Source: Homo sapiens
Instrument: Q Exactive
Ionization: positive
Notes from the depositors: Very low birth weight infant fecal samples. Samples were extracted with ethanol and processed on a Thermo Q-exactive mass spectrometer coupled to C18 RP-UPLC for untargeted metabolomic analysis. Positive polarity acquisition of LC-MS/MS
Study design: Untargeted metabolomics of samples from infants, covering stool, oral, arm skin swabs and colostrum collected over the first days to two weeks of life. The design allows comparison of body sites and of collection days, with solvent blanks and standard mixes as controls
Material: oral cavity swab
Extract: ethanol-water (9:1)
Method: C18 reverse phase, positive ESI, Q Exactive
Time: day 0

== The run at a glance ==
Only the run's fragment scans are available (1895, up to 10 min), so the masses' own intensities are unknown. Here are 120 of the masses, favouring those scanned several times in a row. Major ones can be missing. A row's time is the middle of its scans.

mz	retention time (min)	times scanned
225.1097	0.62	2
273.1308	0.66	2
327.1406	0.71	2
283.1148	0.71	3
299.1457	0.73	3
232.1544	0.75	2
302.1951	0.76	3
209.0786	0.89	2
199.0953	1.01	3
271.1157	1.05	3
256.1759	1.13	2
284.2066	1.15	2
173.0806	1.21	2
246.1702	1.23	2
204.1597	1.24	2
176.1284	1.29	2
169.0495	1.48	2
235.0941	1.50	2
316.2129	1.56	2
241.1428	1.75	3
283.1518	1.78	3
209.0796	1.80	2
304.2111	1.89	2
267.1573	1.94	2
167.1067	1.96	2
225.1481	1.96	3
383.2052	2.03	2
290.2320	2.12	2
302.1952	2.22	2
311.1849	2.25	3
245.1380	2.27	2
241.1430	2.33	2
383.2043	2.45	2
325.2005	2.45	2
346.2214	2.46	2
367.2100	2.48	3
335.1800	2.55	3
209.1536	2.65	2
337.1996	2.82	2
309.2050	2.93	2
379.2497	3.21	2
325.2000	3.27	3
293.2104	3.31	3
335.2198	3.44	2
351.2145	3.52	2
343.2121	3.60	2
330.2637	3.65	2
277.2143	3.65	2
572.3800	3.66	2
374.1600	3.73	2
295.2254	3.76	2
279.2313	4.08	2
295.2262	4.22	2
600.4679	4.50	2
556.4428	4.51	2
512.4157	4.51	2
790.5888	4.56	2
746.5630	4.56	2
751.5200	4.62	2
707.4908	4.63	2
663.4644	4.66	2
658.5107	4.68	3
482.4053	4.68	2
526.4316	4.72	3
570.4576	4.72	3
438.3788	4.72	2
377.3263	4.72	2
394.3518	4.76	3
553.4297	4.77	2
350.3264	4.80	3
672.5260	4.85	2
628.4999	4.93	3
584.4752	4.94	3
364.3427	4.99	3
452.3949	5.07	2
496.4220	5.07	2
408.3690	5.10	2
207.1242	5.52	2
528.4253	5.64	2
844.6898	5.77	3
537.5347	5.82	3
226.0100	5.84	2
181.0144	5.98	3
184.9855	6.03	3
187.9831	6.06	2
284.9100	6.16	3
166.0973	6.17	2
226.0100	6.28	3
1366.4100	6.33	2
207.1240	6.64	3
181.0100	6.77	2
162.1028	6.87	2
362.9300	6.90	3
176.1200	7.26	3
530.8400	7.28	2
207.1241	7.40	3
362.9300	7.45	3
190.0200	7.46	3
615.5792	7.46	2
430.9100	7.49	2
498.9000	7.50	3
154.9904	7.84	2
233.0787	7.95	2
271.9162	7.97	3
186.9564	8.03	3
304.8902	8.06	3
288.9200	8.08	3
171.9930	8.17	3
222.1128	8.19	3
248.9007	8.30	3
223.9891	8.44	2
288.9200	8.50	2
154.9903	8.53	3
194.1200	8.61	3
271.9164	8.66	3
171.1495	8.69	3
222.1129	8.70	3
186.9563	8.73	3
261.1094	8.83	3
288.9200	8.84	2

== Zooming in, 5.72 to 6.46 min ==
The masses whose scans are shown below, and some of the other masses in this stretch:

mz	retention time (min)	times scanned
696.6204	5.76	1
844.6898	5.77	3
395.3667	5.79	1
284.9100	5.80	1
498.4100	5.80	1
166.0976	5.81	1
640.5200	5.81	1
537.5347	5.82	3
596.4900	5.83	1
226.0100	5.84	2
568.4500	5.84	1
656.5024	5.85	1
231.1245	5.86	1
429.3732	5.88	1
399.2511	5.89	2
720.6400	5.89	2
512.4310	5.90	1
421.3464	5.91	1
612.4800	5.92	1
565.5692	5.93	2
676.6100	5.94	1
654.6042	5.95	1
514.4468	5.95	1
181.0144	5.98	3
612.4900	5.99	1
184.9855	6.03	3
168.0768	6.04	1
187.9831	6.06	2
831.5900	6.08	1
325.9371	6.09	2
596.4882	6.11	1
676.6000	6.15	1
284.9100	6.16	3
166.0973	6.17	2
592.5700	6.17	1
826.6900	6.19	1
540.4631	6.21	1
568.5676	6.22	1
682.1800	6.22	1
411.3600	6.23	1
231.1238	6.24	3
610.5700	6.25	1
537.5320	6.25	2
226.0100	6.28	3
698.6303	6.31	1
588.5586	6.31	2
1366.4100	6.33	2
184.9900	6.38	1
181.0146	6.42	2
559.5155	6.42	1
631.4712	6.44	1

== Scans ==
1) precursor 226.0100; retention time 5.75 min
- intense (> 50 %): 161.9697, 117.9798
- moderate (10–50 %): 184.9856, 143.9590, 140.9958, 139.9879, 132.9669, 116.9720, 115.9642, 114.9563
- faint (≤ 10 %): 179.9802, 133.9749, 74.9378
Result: Likely inorganic or metal-containing ion. (p = 0.80)

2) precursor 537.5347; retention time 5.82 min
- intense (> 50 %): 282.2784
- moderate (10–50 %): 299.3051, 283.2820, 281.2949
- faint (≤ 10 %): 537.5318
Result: Tentatively N-[2-(hexadecanoylamino)ethyl]hexadecanamide, CCCCCCCCCCCCCCCC(=O)NCCNC(=O)CCCCCCCCCCCCCCC or a related isomer (C34H68N2O2, [M+H]+). (p = 0.68). Class: Fatty Acyls.
Annotated peaks:
  537.5318 C34H69N2O2+ precursor
  299.3051 C18H39N2O+
  282.2784 C18H36NO+
  281.2949 C18H37N2+

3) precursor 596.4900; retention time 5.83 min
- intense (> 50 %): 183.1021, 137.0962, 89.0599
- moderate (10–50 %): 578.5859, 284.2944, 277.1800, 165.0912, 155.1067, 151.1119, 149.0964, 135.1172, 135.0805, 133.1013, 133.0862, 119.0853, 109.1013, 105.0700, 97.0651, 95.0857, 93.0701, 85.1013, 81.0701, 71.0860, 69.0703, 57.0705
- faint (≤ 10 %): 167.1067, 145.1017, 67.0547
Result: Ion formula probably C35H66NO6+. A better scan would help confirm this. (p = 0.65).
Annotated peaks:
  284.2944 C18H38NO+
  277.1800 C17H25O3+
  183.1021 C10H15O3+
  167.1067 C10H15O2+
  165.0912 C10H13O2+
  155.1067 C9H15O2+
  151.1119 C10H15O+
  149.0964 C10H13O+
  145.1017 C11H13+
  137.0962 C9H13O+
  135.1172 C10H15+
  135.0805 C9H11O+
  133.1013 C10H13+
  119.0853 C9H11+
  109.1013 C8H13+
  105.0700 C8H9+
  97.0651 C6H9O+
  95.0857 C7H11+
  93.0701 C7H9+
  85.1013 C6H13+
  81.0701 C6H9+
  71.0860 C5H11+
  69.0703 C5H9+
  67.0547 C5H7+
  57.0705 C4H9+

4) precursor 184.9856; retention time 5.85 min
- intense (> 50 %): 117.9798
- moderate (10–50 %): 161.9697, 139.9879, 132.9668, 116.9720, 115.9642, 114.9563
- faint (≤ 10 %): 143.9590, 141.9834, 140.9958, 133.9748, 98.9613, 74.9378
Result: Likely inorganic or metal-containing ion. (p = 0.80)

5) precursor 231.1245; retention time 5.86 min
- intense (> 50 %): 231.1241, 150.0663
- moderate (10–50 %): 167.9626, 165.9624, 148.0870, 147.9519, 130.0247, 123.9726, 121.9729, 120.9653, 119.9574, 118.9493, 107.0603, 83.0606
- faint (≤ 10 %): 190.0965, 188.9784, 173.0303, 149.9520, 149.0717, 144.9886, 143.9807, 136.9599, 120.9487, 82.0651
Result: Composition C12H15N4O+; not identified further. A better scan would help confirm this.

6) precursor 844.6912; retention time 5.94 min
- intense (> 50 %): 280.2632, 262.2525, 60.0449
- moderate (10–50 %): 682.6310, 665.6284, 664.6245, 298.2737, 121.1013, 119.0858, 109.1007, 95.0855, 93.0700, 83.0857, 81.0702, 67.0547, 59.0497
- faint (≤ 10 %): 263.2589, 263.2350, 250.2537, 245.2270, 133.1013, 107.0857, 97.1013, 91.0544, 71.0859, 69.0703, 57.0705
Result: A weak lead: HexCer 42:1;O4, C48H93NO10, [M+H]+. (p = 0.63).
Annotated peaks:
  682.6310 C42H84NO5+ (C6H10O5 lost)
  664.6245 C42H82NO4+ (C6H12O6 lost)
  298.2737 C18H36NO2+
  280.2632 C18H34NO+
  262.2525 C18H32N+
  250.2537 C17H32N+
  245.2270 C18H29+
  133.1013 C10H13+
  121.1013 C9H13+
  119.0858 C9H11+
  109.1007 C8H13+
  107.0857 C8H11+
  97.1013 C7H13+
  95.0855 C7H11+
  93.0700 C7H9+
  91.0544 C7H7+
  83.0857 C6H11+
  81.0702 C6H9+
  71.0859 C5H11+
  69.0703 C5H9+
  67.0547 C5H7+
  60.0449 C2H6NO+
  59.0497 C3H7O+
  57.0705 C4H9+

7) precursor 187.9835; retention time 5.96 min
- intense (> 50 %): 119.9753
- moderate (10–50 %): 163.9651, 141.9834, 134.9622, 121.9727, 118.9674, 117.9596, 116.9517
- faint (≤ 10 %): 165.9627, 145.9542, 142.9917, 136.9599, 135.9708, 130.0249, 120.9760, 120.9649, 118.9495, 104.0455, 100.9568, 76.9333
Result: Likely inorganic or metal-containing ion. (p = 0.80)

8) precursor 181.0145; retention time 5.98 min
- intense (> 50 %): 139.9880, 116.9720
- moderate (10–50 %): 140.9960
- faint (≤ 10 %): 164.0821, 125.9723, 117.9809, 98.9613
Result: Likely inorganic or metal-containing ion. (p = 0.80)

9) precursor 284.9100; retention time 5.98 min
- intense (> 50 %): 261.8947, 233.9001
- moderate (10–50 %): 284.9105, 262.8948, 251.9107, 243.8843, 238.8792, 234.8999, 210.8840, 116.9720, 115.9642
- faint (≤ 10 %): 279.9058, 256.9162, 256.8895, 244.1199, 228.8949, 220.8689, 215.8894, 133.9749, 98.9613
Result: Likely inorganic or metal-containing ion. (p = 0.80)

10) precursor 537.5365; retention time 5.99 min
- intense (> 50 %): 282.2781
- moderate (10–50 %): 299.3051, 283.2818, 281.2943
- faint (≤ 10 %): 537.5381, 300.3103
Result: Tentatively N-[2-(hexadecanoylamino)ethyl]hexadecanamide, CCCCCCCCCCCCCCCC(=O)NCCNC(=O)CCCCCCCCCCCCCCC or a related isomer (C34H68N2O2, [M+H]+). (p = 0.68). Class: Fatty Acyls.
Annotated peaks:
  537.5381 C34H69N2O2+ precursor
  299.3051 C18H39N2O+
  282.2781 C18H36NO+
  281.2943 C18H37N2+

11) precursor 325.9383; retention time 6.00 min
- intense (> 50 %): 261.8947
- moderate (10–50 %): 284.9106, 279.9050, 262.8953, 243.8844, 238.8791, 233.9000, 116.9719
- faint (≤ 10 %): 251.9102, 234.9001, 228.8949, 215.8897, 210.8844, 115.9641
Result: Likely inorganic or metal-containing ion. (p = 0.80)

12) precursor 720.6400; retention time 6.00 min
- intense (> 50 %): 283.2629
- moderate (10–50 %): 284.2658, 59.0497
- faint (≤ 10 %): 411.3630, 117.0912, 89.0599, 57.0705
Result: Tentatively CCCCCCCCCCCCCCCC(=O)OCCOCCOCCOCCOCCOCCOCCCCCCCCCCCCC or a related isomer (C41H82O8, [M+NH4]+). (p = 0.53).
Annotated peaks:
  283.2629 C18H35O2+
  117.0912 C6H13O2+
  59.0497 C3H7O+
  57.0705 C4H9+

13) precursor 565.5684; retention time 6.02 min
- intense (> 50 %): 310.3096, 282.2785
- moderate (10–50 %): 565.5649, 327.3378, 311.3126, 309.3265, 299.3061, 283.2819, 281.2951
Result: Likely N-[2-(hexadecanoylamino)ethyl]octadecanamide, CCCCCCCCCCCCCCCCCC(=O)NCCNC(=O)CCCCCCCCCCCCCCC or a close isomer (C36H72N2O2, [M+H]+). (p = 0.73).
Annotated peaks:
  565.5649 C36H73N2O2+ precursor
  327.3378 C20H43N2O+
  310.3096 C20H40NO+
  309.3265 C20H41N2+
  299.3061 C18H39N2O+
  282.2785 C18H36NO+
  281.2951 C18H37N2+

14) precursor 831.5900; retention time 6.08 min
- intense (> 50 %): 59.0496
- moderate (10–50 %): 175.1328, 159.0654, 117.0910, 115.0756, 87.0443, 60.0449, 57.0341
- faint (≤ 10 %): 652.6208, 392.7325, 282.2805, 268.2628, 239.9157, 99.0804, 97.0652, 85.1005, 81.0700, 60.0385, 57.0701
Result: Small ions: 115.0756 C6H11O2+, 97.0652 C6H9O+, 87.0443 C4H7O2+, 85.1005 C6H13+, 81.0700 C6H9+, 60.0449 C2H6NO+, 59.0496 C3H7O+, 57.0701 C4H9+, 57.0341 C3H5O+.

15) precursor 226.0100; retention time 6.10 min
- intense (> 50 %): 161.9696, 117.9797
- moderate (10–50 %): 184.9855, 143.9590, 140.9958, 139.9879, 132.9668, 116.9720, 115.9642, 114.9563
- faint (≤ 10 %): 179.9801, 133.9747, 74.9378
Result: Likely inorganic or metal-containing ion. (p = 0.80)

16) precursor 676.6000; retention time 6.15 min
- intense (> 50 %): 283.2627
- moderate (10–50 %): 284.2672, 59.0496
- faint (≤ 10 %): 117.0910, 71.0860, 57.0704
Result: Small ions: 71.0860 C5H11+, 59.0496 C3H7O+, 57.0704 C4H9+. Tentative formulas, best first: C39H83NO5P+, score 0.29; C46H78NO2+, score 0.26.

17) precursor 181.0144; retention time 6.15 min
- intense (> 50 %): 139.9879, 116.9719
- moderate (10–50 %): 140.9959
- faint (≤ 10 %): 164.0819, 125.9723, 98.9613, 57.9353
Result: Likely inorganic or metal-containing ion. (p = 0.80)

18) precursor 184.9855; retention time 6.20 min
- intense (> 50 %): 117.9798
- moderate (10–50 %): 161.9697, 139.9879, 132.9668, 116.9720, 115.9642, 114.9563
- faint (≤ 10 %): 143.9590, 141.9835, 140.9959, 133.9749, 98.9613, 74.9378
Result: Likely inorganic or metal-containing ion. (p = 0.80)

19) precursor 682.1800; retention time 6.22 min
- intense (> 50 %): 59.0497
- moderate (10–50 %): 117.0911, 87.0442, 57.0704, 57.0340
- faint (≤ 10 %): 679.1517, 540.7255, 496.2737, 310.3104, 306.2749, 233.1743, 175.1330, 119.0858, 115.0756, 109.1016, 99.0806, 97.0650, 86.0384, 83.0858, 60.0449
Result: Small ions: 117.0911 C6H13O2+, 115.0756 C6H11O2+, 109.1016 C8H13+, 99.0806 C6H11O+, 87.0442 C4H7O2+, 60.0449 C2H6NO+, 59.0497 C3H7O+, 57.0704 C4H9+, 57.0340 C3H5O+.

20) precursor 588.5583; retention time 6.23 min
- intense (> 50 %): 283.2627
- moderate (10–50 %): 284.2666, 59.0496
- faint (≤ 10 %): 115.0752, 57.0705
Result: C35H74NO5+; most likely C35H70O5 as [M+NH4]+. No structure assigned. A better scan would help confirm this. (p = 0.83).
Annotated peaks:
  283.2627 C18H35O2+
  115.0752 C6H11O2+
  59.0496 C3H7O+
  57.0705 C4H9+
Candidates for C35H70O5 [M+NH4]+, with the chance of each:
  2-[2-(2-tridecoxyethoxy)ethoxy]ethyl hexadecanoate, CCCCCCCCCCCCCCCC(=O)OCCOCCOCCOCCCCCCCCCCCCC: 0.41
  not listed: 0.59

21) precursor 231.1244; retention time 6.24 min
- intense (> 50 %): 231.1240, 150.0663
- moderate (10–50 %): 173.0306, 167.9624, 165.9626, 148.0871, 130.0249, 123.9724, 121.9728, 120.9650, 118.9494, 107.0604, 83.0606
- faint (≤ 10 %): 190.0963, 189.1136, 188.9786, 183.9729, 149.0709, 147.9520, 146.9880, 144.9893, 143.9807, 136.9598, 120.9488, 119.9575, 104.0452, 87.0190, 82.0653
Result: Composition C12H15N4O+; not identified further. A better scan would help confirm this.

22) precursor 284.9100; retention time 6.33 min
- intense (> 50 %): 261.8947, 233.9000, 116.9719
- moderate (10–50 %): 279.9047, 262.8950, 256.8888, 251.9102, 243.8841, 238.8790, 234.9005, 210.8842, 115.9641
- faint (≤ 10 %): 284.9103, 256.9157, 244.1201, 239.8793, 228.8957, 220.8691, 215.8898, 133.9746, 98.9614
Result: Likely inorganic or metal-containing ion. (p = 0.80)

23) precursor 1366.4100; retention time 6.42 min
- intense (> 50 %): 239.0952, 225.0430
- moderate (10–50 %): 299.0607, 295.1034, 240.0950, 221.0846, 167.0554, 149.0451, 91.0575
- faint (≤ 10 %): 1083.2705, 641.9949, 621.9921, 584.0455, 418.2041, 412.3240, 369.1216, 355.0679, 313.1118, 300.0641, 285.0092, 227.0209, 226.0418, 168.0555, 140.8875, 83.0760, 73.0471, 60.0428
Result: Likely siloxane background ion. (p = 0.95)

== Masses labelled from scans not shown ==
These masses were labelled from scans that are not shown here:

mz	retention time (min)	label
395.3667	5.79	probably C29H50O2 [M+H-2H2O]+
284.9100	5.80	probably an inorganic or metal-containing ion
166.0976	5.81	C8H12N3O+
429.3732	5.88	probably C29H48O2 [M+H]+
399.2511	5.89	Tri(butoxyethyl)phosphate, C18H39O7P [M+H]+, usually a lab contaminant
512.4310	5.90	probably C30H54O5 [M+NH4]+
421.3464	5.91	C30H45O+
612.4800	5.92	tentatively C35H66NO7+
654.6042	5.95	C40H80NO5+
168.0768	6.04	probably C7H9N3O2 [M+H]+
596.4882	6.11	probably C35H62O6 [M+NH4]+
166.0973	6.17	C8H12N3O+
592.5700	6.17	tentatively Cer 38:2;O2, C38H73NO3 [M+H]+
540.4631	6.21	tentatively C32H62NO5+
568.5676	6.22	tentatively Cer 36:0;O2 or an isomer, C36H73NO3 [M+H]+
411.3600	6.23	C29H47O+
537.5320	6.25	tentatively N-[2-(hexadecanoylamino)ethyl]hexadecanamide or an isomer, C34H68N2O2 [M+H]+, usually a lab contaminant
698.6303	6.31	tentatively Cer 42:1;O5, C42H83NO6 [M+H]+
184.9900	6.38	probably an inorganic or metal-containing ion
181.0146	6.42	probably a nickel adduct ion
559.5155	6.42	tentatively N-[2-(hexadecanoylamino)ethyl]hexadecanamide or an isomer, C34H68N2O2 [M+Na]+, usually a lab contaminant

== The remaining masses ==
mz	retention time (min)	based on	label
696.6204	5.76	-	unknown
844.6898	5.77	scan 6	tentatively HexCer 42:1;O4, C48H93NO10 [M+H]+
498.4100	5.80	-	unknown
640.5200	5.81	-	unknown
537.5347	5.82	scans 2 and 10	tentatively N-[2-(hexadecanoylamino)ethyl]hexadecanamide or an isomer, C34H68N2O2 [M+H]+, usually a lab contaminant
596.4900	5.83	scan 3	tentatively C35H66NO6+
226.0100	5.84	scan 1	probably an inorganic or metal-containing ion
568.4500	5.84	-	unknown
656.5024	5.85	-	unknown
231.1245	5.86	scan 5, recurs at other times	probably C12H15N4O+ (perhaps background, or a peak's tail)
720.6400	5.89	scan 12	tentatively CCCCCCCCCCCCCCCC(=O)OCCOCCOCCOCCOCCOCCOCCCCCCCCCCCCC or an isomer, C41H82O8 [M+NH4]+, usually a lab contaminant
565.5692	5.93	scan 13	likely N-[2-(hexadecanoylamino)ethyl]octadecanamide or an isomer, C36H72N2O2 [M+H]+, usually a lab contaminant
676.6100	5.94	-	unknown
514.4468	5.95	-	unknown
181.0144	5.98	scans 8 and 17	probably an inorganic or metal-containing ion
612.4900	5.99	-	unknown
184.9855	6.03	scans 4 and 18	probably an inorganic or metal-containing ion
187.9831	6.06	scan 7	probably an inorganic or metal-containing ion
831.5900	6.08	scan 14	unknown
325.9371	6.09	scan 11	probably an inorganic or metal-containing ion
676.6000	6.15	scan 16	unknown
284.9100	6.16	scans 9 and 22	probably an inorganic or metal-containing ion
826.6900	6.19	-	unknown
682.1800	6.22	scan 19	unknown
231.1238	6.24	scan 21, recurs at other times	probably C12H15N4O+ (perhaps background, or a peak's tail)
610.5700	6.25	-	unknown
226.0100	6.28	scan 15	probably an inorganic or metal-containing ion
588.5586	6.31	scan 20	probably C35H70O5 [M+NH4]+
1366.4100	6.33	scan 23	probably a siloxane background ion
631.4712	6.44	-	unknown